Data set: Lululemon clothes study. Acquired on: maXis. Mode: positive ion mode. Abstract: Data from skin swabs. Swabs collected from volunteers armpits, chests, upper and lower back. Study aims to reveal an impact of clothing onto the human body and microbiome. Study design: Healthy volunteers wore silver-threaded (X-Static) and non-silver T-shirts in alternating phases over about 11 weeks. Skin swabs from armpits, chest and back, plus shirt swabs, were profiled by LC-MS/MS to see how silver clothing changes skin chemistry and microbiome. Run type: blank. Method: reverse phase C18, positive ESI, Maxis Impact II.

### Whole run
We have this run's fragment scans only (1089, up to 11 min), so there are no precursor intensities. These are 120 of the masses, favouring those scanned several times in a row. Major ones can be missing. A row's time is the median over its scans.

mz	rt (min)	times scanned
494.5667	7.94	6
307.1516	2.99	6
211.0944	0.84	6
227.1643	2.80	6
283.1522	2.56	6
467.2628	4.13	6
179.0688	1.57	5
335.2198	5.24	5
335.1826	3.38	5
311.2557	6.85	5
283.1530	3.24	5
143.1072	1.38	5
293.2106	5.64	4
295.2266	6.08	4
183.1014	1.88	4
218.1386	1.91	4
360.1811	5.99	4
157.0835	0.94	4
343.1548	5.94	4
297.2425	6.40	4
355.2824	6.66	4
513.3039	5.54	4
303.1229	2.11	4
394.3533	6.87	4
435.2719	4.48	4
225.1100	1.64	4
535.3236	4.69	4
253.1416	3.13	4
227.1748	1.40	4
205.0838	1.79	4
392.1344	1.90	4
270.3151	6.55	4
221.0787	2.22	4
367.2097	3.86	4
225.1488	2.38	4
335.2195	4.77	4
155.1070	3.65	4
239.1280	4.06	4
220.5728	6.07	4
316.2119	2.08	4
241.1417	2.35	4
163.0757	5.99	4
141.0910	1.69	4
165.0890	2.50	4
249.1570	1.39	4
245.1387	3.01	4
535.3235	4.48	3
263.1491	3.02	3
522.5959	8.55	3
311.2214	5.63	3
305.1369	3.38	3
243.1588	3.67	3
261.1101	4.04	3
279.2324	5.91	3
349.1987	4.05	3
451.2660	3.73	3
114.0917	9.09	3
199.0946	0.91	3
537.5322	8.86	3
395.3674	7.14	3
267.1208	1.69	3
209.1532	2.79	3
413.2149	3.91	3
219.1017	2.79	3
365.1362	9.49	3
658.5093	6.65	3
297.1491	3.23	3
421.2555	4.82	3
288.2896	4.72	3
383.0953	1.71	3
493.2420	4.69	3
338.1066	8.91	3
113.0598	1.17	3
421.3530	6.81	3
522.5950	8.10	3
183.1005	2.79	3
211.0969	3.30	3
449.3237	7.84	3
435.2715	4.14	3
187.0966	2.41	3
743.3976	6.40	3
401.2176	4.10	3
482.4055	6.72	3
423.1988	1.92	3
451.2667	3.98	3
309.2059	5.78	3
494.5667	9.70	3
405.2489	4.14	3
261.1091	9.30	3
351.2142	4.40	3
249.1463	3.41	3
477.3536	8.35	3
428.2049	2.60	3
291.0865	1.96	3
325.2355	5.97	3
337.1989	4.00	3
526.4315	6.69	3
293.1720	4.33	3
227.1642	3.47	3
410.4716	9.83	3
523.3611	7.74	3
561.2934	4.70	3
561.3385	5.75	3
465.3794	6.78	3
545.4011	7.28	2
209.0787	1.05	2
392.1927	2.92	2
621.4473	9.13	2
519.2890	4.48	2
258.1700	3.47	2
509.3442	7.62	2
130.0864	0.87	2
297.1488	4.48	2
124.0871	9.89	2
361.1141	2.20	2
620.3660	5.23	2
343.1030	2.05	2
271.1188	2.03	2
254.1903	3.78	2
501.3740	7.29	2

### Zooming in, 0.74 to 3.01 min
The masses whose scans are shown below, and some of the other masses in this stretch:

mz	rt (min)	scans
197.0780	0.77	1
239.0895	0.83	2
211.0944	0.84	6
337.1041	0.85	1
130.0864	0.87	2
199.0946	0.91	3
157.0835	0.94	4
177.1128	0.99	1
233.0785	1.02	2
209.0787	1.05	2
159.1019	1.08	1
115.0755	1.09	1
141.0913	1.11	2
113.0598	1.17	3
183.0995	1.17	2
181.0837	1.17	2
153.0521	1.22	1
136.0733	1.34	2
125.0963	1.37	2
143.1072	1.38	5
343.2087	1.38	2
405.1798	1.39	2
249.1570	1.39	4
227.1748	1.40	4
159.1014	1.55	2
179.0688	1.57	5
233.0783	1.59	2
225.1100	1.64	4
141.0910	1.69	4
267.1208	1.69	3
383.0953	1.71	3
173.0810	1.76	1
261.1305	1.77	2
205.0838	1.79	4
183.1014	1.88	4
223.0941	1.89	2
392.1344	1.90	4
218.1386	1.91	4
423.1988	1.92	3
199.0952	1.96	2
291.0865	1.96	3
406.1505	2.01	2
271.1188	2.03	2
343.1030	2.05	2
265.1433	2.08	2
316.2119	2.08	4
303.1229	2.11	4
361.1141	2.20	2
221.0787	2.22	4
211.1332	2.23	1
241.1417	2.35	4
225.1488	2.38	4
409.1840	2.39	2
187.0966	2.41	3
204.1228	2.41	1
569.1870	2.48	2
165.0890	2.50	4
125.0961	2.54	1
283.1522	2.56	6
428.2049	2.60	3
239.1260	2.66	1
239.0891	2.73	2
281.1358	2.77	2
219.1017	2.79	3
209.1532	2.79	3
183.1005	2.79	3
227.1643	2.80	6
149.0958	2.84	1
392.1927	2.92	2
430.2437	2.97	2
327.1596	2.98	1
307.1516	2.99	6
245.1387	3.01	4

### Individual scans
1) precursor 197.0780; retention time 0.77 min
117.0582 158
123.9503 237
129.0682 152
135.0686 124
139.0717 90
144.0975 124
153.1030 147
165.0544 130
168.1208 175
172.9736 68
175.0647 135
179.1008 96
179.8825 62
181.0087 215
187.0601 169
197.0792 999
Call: Best ion formula, uncertain: C8H14NaO4+. This scan alone may not settle the call. Some main peaks are unassigned, so the spectrum may be mixed.

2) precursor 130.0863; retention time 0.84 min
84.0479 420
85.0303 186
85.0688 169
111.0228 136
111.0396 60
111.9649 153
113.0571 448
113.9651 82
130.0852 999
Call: Composition C6H12NO2+; not identified further.

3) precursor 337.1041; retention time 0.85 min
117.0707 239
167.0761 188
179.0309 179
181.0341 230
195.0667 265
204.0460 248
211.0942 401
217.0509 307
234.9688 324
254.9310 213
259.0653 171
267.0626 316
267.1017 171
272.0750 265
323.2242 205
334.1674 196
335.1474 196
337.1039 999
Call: Composition C18H18NaO5+; not identified further. This ion alone may not settle the call.

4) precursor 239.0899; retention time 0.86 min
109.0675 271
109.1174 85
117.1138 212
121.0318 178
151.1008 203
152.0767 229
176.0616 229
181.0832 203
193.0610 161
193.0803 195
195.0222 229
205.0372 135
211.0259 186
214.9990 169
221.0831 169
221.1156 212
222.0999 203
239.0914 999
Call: Best ion formula, uncertain: C10H16NaO5+. This ion alone may not settle the call. Some main peaks are unassigned, so the spectrum may be mixed.

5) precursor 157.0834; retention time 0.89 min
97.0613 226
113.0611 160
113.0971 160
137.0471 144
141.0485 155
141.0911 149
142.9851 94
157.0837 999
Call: Best ion formula, uncertain: C6H14NaO3+. This scan alone may not settle the call.

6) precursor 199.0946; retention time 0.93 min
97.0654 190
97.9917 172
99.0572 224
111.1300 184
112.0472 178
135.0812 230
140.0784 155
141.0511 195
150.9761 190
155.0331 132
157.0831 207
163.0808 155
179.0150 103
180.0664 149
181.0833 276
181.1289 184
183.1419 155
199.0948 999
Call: Best ion formula, uncertain: C10H15O4+. This scan alone may not settle the call.

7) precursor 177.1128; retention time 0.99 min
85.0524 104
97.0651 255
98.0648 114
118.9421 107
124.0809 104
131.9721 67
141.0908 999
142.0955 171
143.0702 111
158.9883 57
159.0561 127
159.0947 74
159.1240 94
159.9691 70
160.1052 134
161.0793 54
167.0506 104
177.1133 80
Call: Ion C8H17O4+, likely [M+H]+ of C8H16O4; structure open. This scan alone may not settle the call. (p = 0.88).
Assigned peaks: 177.1133: C8H17O4+ (precursor) | 161.0793: C7H13O4+ loss of CH4 | 143.0702: C7H11O3+ | 141.0908: C8H13O2+ loss of 2 H2O | 97.0651: C6H9O+

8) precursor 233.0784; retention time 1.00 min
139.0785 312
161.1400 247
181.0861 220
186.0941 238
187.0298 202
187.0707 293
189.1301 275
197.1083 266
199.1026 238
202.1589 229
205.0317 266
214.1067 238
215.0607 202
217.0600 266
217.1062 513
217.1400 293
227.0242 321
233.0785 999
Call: Best ion formula, uncertain: C11H14NaO4+. This ion alone may not settle the call. Some main peaks are unassigned, so the spectrum may be mixed.

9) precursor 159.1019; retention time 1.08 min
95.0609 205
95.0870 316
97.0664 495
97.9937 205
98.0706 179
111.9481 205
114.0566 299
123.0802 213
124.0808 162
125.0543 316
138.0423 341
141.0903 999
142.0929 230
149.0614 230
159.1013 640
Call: Ion C8H15O3+, likely [M+H]+ of C8H14O3; structure open.

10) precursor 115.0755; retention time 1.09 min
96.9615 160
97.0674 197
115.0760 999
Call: Best ion formula, uncertain: C6H11O2+. This scan alone may not settle the call.

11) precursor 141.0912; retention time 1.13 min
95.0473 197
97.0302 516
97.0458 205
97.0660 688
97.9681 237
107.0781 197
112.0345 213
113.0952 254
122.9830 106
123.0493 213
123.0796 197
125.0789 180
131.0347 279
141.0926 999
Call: Best ion formula, uncertain: C8H13O2+. (p = 0.74).
Assigned peaks: 141.0926: C8H13O2+ (precursor) | 123.0796: C8H11O+ loss of H2O | 113.0952: C7H13O+ loss of CO | 97.0660: C6H9O+ loss of C2H4O | 97.0302: C5H5O2+ loss of C3H8 | 95.0473: C6H7O+ loss of C2H6O

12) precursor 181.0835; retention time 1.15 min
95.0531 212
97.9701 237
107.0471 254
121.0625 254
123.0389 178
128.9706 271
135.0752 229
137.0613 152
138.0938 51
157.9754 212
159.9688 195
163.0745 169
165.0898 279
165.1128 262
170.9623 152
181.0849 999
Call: Best ion formula, uncertain: C8H14NaO3+. This ion alone may not settle the call.

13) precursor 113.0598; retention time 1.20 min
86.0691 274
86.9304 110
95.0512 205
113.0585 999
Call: Best ion formula, uncertain: C6H9O2+.

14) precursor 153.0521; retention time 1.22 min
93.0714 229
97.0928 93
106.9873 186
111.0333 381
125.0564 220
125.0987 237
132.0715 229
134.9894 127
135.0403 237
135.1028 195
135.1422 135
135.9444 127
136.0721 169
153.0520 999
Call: Mass differences fit CO to 125.0564.

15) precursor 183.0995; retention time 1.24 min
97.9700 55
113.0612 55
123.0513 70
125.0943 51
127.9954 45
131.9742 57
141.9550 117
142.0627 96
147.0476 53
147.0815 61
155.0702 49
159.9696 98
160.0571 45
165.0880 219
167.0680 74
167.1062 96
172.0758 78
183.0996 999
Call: Best ion formula, uncertain: C10H15O3+. This scan alone may not settle the call.

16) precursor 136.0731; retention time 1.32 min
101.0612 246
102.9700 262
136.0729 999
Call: Best ion formula, uncertain: C6H11NNaO+. This scan alone may not settle the call.

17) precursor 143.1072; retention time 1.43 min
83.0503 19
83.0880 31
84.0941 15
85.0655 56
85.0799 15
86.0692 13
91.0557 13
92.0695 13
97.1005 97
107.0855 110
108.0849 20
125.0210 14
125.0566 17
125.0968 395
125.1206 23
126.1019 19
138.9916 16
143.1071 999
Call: Ion C8H15O2+, likely [M+H]+ of C8H14O2; structure open. (p = 0.94). Class: Lactones.
Structure candidates for C8H14O2 [M+H]+, most likely first: CCCC1CCCC(=O)O1 0.24 | gamma-Octanolactone, CCCCC1CCC(=O)O1 0.12 | something else 0.64
Assigned peaks: 143.1071: C8H15O2+ (precursor) | 125.0968: C8H13O+ loss of H2O | 107.0855: C8H11+ loss of 2 H2O | 97.1005: C7H13+ loss of CH2O2 | 85.0655: C5H9O+ loss of C3H6O | 83.0503: C5H7O+ loss of C3H8O

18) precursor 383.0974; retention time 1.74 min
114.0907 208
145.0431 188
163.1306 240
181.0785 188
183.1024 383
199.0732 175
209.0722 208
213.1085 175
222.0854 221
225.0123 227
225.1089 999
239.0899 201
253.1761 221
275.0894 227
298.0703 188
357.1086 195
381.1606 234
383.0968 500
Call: Formula candidates: C18H18ClF2N2O3+, score 0.25.

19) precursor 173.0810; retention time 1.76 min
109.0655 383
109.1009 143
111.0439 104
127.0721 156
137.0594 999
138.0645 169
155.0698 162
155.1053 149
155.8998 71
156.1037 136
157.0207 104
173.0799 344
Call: Composition C8H13O4+; not identified further. (p = 0.99).
Assigned peaks: 173.0799: C8H13O4+ (precursor) | 155.0698: C8H11O3+ loss of H2O | 137.0594: C8H9O2+ loss of 2 H2O | 111.0439: C6H7O2+ loss of C2H6O2 | 109.0655: C7H9O+ loss of CH2O2 + H2O

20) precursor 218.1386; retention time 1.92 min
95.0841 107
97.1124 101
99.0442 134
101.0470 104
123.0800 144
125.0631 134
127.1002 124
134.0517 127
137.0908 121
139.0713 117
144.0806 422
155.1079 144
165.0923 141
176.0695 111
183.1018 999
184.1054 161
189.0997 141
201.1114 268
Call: Composition C10H20NO4+; not identified further. (p = 0.94).
Assigned peaks: 201.1114: C10H17O4+ loss of NH3 | 183.1018: C10H15O3+ loss of H2O + NH3 | 165.0923: C10H13O2+ loss of 2 H2O + NH3 | 155.1079: C9H15O2+ loss of CH5NO2 | 123.0800: C8H11O+ | 99.0442: C5H7O2+ | 95.0841: C7H11+

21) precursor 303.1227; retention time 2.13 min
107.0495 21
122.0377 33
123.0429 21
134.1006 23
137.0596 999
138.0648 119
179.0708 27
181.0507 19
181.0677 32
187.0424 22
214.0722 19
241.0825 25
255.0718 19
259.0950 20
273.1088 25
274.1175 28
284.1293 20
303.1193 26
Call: Ion C17H19O5+, likely [M+H]+ of C17H18O5; structure open. (p = 0.93).
Assigned peaks: 303.1193: C17H19O5+ (precursor) | 137.0596: C8H9O2+

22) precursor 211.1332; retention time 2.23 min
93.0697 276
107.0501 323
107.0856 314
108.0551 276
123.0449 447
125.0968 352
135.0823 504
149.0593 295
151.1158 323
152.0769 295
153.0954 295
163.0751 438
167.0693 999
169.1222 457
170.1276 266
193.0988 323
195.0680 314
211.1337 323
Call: Composition C12H19O3+; not identified further. (p = 0.95).
Structure candidates for C12H18O3 [M+H]+, most likely first: 5,5-dimethyl-2-(3-oxobutyl)cyclohexane-1,3-dione, CC(=O)CCC1C(=O)CC(C)(C)CC1=O 0.07 | 2,2,4,6,6-pentamethyl-7,7a-dihydro-1,3-benzodioxol-5-one, CC1=C2OC(C)(C)OC2CC(C)(C)C1=O 0.05 | something else 0.88
Assigned peaks: 211.1337: C12H19O3+ (precursor) | 169.1222: C10H17O2+ loss of C2H2O | 167.0693: C9H11O3+ loss of C3H8 | 163.0751: C10H11O2+ | 149.0593: C9H9O2+ | 135.0823: C9H11O+ loss of C3H8O2 | 125.0968: C8H13O+ loss of C4H6O2 | 123.0449: C7H7O2+ loss of C5H12O | 107.0856: C8H11+ | 107.0501: C7H7O+ | 93.0697: C7H9+

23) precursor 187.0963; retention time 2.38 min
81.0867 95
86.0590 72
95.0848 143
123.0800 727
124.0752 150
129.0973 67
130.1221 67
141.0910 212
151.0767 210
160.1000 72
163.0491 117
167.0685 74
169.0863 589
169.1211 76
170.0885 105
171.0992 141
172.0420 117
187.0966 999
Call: Ion C9H15O4+, likely [M+H]+ of C9H14O4; structure open. (p = 0.96).
Assigned peaks: 187.0966: C9H15O4+ (precursor) | 169.0863: C9H13O3+ loss of H2O | 151.0767: C9H11O2+ loss of 2 H2O | 141.0910: C8H13O2+ loss of CH2O2 | 123.0800: C8H11O+ loss of CH2O2 + H2O | 95.0848: C7H11+ loss of C2H4O4

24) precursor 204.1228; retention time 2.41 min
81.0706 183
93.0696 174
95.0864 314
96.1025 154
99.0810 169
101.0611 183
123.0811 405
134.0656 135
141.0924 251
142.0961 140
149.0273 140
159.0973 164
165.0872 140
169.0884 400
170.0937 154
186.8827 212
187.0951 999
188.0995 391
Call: Appears at about the same time as scan 23, and the two masses fit one molecule, C9H14O4, as [M+H]+ there and [M+NH4]+ here. The ion is then C9H18NO4+.
Assigned peaks: 187.0951: C9H15O4+ loss of NH3 | 141.0924: C8H13O2+ loss of CH5NO2 | 123.0811: C8H11O+ | 101.0611: C5H9O2+ | 99.0810: C6H11O+ | 95.0864: C7H11+ | 93.0696: C7H9+ | 81.0706: C6H9+

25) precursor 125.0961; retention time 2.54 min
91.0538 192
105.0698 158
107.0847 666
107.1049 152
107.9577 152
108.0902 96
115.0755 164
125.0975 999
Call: Ion C8H13O+, likely [M+H]+ of C8H12O; structure open. (p = 0.92).
Assigned peaks: 125.0975: C8H13O+ (precursor) | 107.0847: C8H11+ loss of H2O | 91.0538: C7H7+

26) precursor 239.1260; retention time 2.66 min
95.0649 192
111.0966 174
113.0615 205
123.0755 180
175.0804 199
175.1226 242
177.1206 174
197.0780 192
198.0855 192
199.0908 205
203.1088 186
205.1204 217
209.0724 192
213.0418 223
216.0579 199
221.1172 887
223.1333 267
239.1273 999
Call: Mass differences fit H2O to 221.1172, C3H6 to 197.0780. Formula candidates: C13H19O4+, score 0.70. The first would be C13H18O4 as [M+H]+. If C13H19O4+: fragments: 221.1172 C13H17O3+, 203.1088 C13H15O2+, 113.0615 C6H9O2+.

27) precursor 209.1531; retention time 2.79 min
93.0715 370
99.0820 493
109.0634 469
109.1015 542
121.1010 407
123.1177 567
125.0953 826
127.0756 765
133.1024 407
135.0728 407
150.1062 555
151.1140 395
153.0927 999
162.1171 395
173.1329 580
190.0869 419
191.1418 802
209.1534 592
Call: Composition C13H21O2+; not identified further. (p = 0.98).
Structure candidates for C13H20O2 [M+H]+, most likely first: CC(=O)C=CC12OC1(C)CCCC2(C)C 0.23 | something else 0.77
Assigned peaks: 209.1534: C13H21O2+ (precursor) | 191.1418: C13H19O+ loss of H2O | 173.1329: C13H17+ loss of 2 H2O | 153.0927: C9H13O2+ loss of C4H8 | 133.1024: C10H13+ loss of C3H8O2 | 127.0756: C7H11O2+ loss of C6H10 | 125.0953: C8H13O+ loss of C5H8O | 123.1177: C9H15+ loss of C4H6O2 | 121.1010: C9H13+ loss of C4H8O2 | 109.1015: C8H13+ | 109.0634: C7H9O+ | 99.0820: C6H11O+ | 93.0715: C7H9+

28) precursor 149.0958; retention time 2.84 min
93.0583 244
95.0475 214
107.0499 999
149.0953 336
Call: Ion C10H13O+, likely [M+H]+ of C10H12O; structure open. (p = 0.87).
Assigned peaks: 149.0953: C10H13O+ (precursor) | 107.0499: C7H7O+ loss of C3H6 | 95.0475: C6H7O+ loss of C4H6

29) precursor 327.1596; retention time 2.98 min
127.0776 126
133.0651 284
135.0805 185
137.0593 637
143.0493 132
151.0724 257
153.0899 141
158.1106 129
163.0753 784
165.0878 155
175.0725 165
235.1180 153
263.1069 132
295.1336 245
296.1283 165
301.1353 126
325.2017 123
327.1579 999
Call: Composition C20H23O4+; not identified further. (p = 0.98).
Assigned peaks: 327.1579: C20H23O4+ (precursor) | 295.1336: C19H19O3+ loss of CH4O | 263.1069: C18H15O2+ | 163.0753: C10H11O2+ | 153.0899: C9H13O2+ | 143.0493: C10H7O+ | 137.0593: C8H9O2+ | 135.0805: C9H11O+ | 133.0651: C9H9O+

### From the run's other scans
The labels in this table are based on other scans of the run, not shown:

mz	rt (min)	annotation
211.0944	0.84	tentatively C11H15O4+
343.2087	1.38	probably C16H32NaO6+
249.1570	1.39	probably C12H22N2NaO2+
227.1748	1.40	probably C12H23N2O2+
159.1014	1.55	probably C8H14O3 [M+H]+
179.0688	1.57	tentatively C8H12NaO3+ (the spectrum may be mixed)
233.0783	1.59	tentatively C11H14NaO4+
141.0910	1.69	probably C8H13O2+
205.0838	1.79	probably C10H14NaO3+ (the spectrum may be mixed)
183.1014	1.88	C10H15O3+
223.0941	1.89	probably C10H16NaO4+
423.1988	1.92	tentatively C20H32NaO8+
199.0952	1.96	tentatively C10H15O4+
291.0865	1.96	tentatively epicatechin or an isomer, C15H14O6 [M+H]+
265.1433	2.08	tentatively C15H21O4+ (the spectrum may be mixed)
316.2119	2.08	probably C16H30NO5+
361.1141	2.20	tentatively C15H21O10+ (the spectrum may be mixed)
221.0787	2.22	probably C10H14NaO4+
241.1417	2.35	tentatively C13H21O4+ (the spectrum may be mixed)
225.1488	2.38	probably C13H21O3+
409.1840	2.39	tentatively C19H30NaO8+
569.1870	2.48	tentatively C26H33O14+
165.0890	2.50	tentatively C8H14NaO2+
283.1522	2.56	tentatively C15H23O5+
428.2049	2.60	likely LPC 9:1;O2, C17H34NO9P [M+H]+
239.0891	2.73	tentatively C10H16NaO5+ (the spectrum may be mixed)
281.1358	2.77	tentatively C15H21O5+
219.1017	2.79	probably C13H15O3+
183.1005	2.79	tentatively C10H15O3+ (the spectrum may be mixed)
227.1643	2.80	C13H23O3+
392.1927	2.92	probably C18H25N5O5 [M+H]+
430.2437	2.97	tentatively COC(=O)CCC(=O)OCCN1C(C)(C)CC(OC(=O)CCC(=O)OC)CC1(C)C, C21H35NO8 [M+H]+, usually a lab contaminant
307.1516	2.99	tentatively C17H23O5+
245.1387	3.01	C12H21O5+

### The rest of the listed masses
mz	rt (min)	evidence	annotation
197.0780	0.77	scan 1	tentatively C8H14NaO4+ (the spectrum may be mixed)
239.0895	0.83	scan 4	tentatively C10H16NaO5+ (the spectrum may be mixed)
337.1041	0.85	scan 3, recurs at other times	probably C18H18NaO5+ (perhaps background, or a peak's tail)
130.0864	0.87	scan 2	probably C6H12NO2+
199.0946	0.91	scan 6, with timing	tentatively C10H15O4+, though it may just be [M+Na]+ of the molecule that gives 177.1128 (C8H16O4)
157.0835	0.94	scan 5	tentatively C6H14NaO3+
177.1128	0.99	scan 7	probably C8H16O4 [M+H]+
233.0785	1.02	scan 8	tentatively C11H14NaO4+ (the spectrum may be mixed)
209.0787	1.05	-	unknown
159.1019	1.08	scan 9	probably C8H14O3 [M+H]+
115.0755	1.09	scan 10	tentatively C6H11O2+
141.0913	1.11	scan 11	tentatively C8H13O2+
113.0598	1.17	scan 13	tentatively C6H9O2+
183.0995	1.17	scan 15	tentatively C10H15O3+
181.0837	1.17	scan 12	tentatively C8H14NaO3+
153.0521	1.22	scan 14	unknown
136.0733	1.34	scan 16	tentatively C6H11NNaO+
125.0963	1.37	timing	probably [M+H-H2O]+ of the molecule that gives 143.1072 (C8H14O2)
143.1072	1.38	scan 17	probably C8H14O2 [M+H]+
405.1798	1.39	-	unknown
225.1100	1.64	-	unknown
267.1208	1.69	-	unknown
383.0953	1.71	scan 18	unknown
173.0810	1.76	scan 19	C8H13O4+
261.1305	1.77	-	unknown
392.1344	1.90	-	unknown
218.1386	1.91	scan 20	C10H20NO4+
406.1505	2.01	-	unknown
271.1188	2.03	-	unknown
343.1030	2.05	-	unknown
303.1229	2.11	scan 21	probably C17H18O5 [M+H]+
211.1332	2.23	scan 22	C12H19O3+
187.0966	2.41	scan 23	probably C9H14O4 [M+H]+
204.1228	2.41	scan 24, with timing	probably [M+NH4]+ of the molecule that gives 187.0966 (C9H14O4)
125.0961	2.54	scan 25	probably C8H12O [M+H]+
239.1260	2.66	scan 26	unknown
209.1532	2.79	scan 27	C13H21O2+
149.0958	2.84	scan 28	probably C10H12O [M+H]+
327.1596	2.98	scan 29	C20H23O4+

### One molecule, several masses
- At 1.38 min, 2 masses probably come from one molecule, C8H14O2: 143.1072 [M+H]+ and 125.0963 [M+H-H2O]+.
- At 2.41 min, 2 masses probably come from one molecule, C9H14O4: 187.0966 [M+H]+ and 204.1228 [M+NH4]+.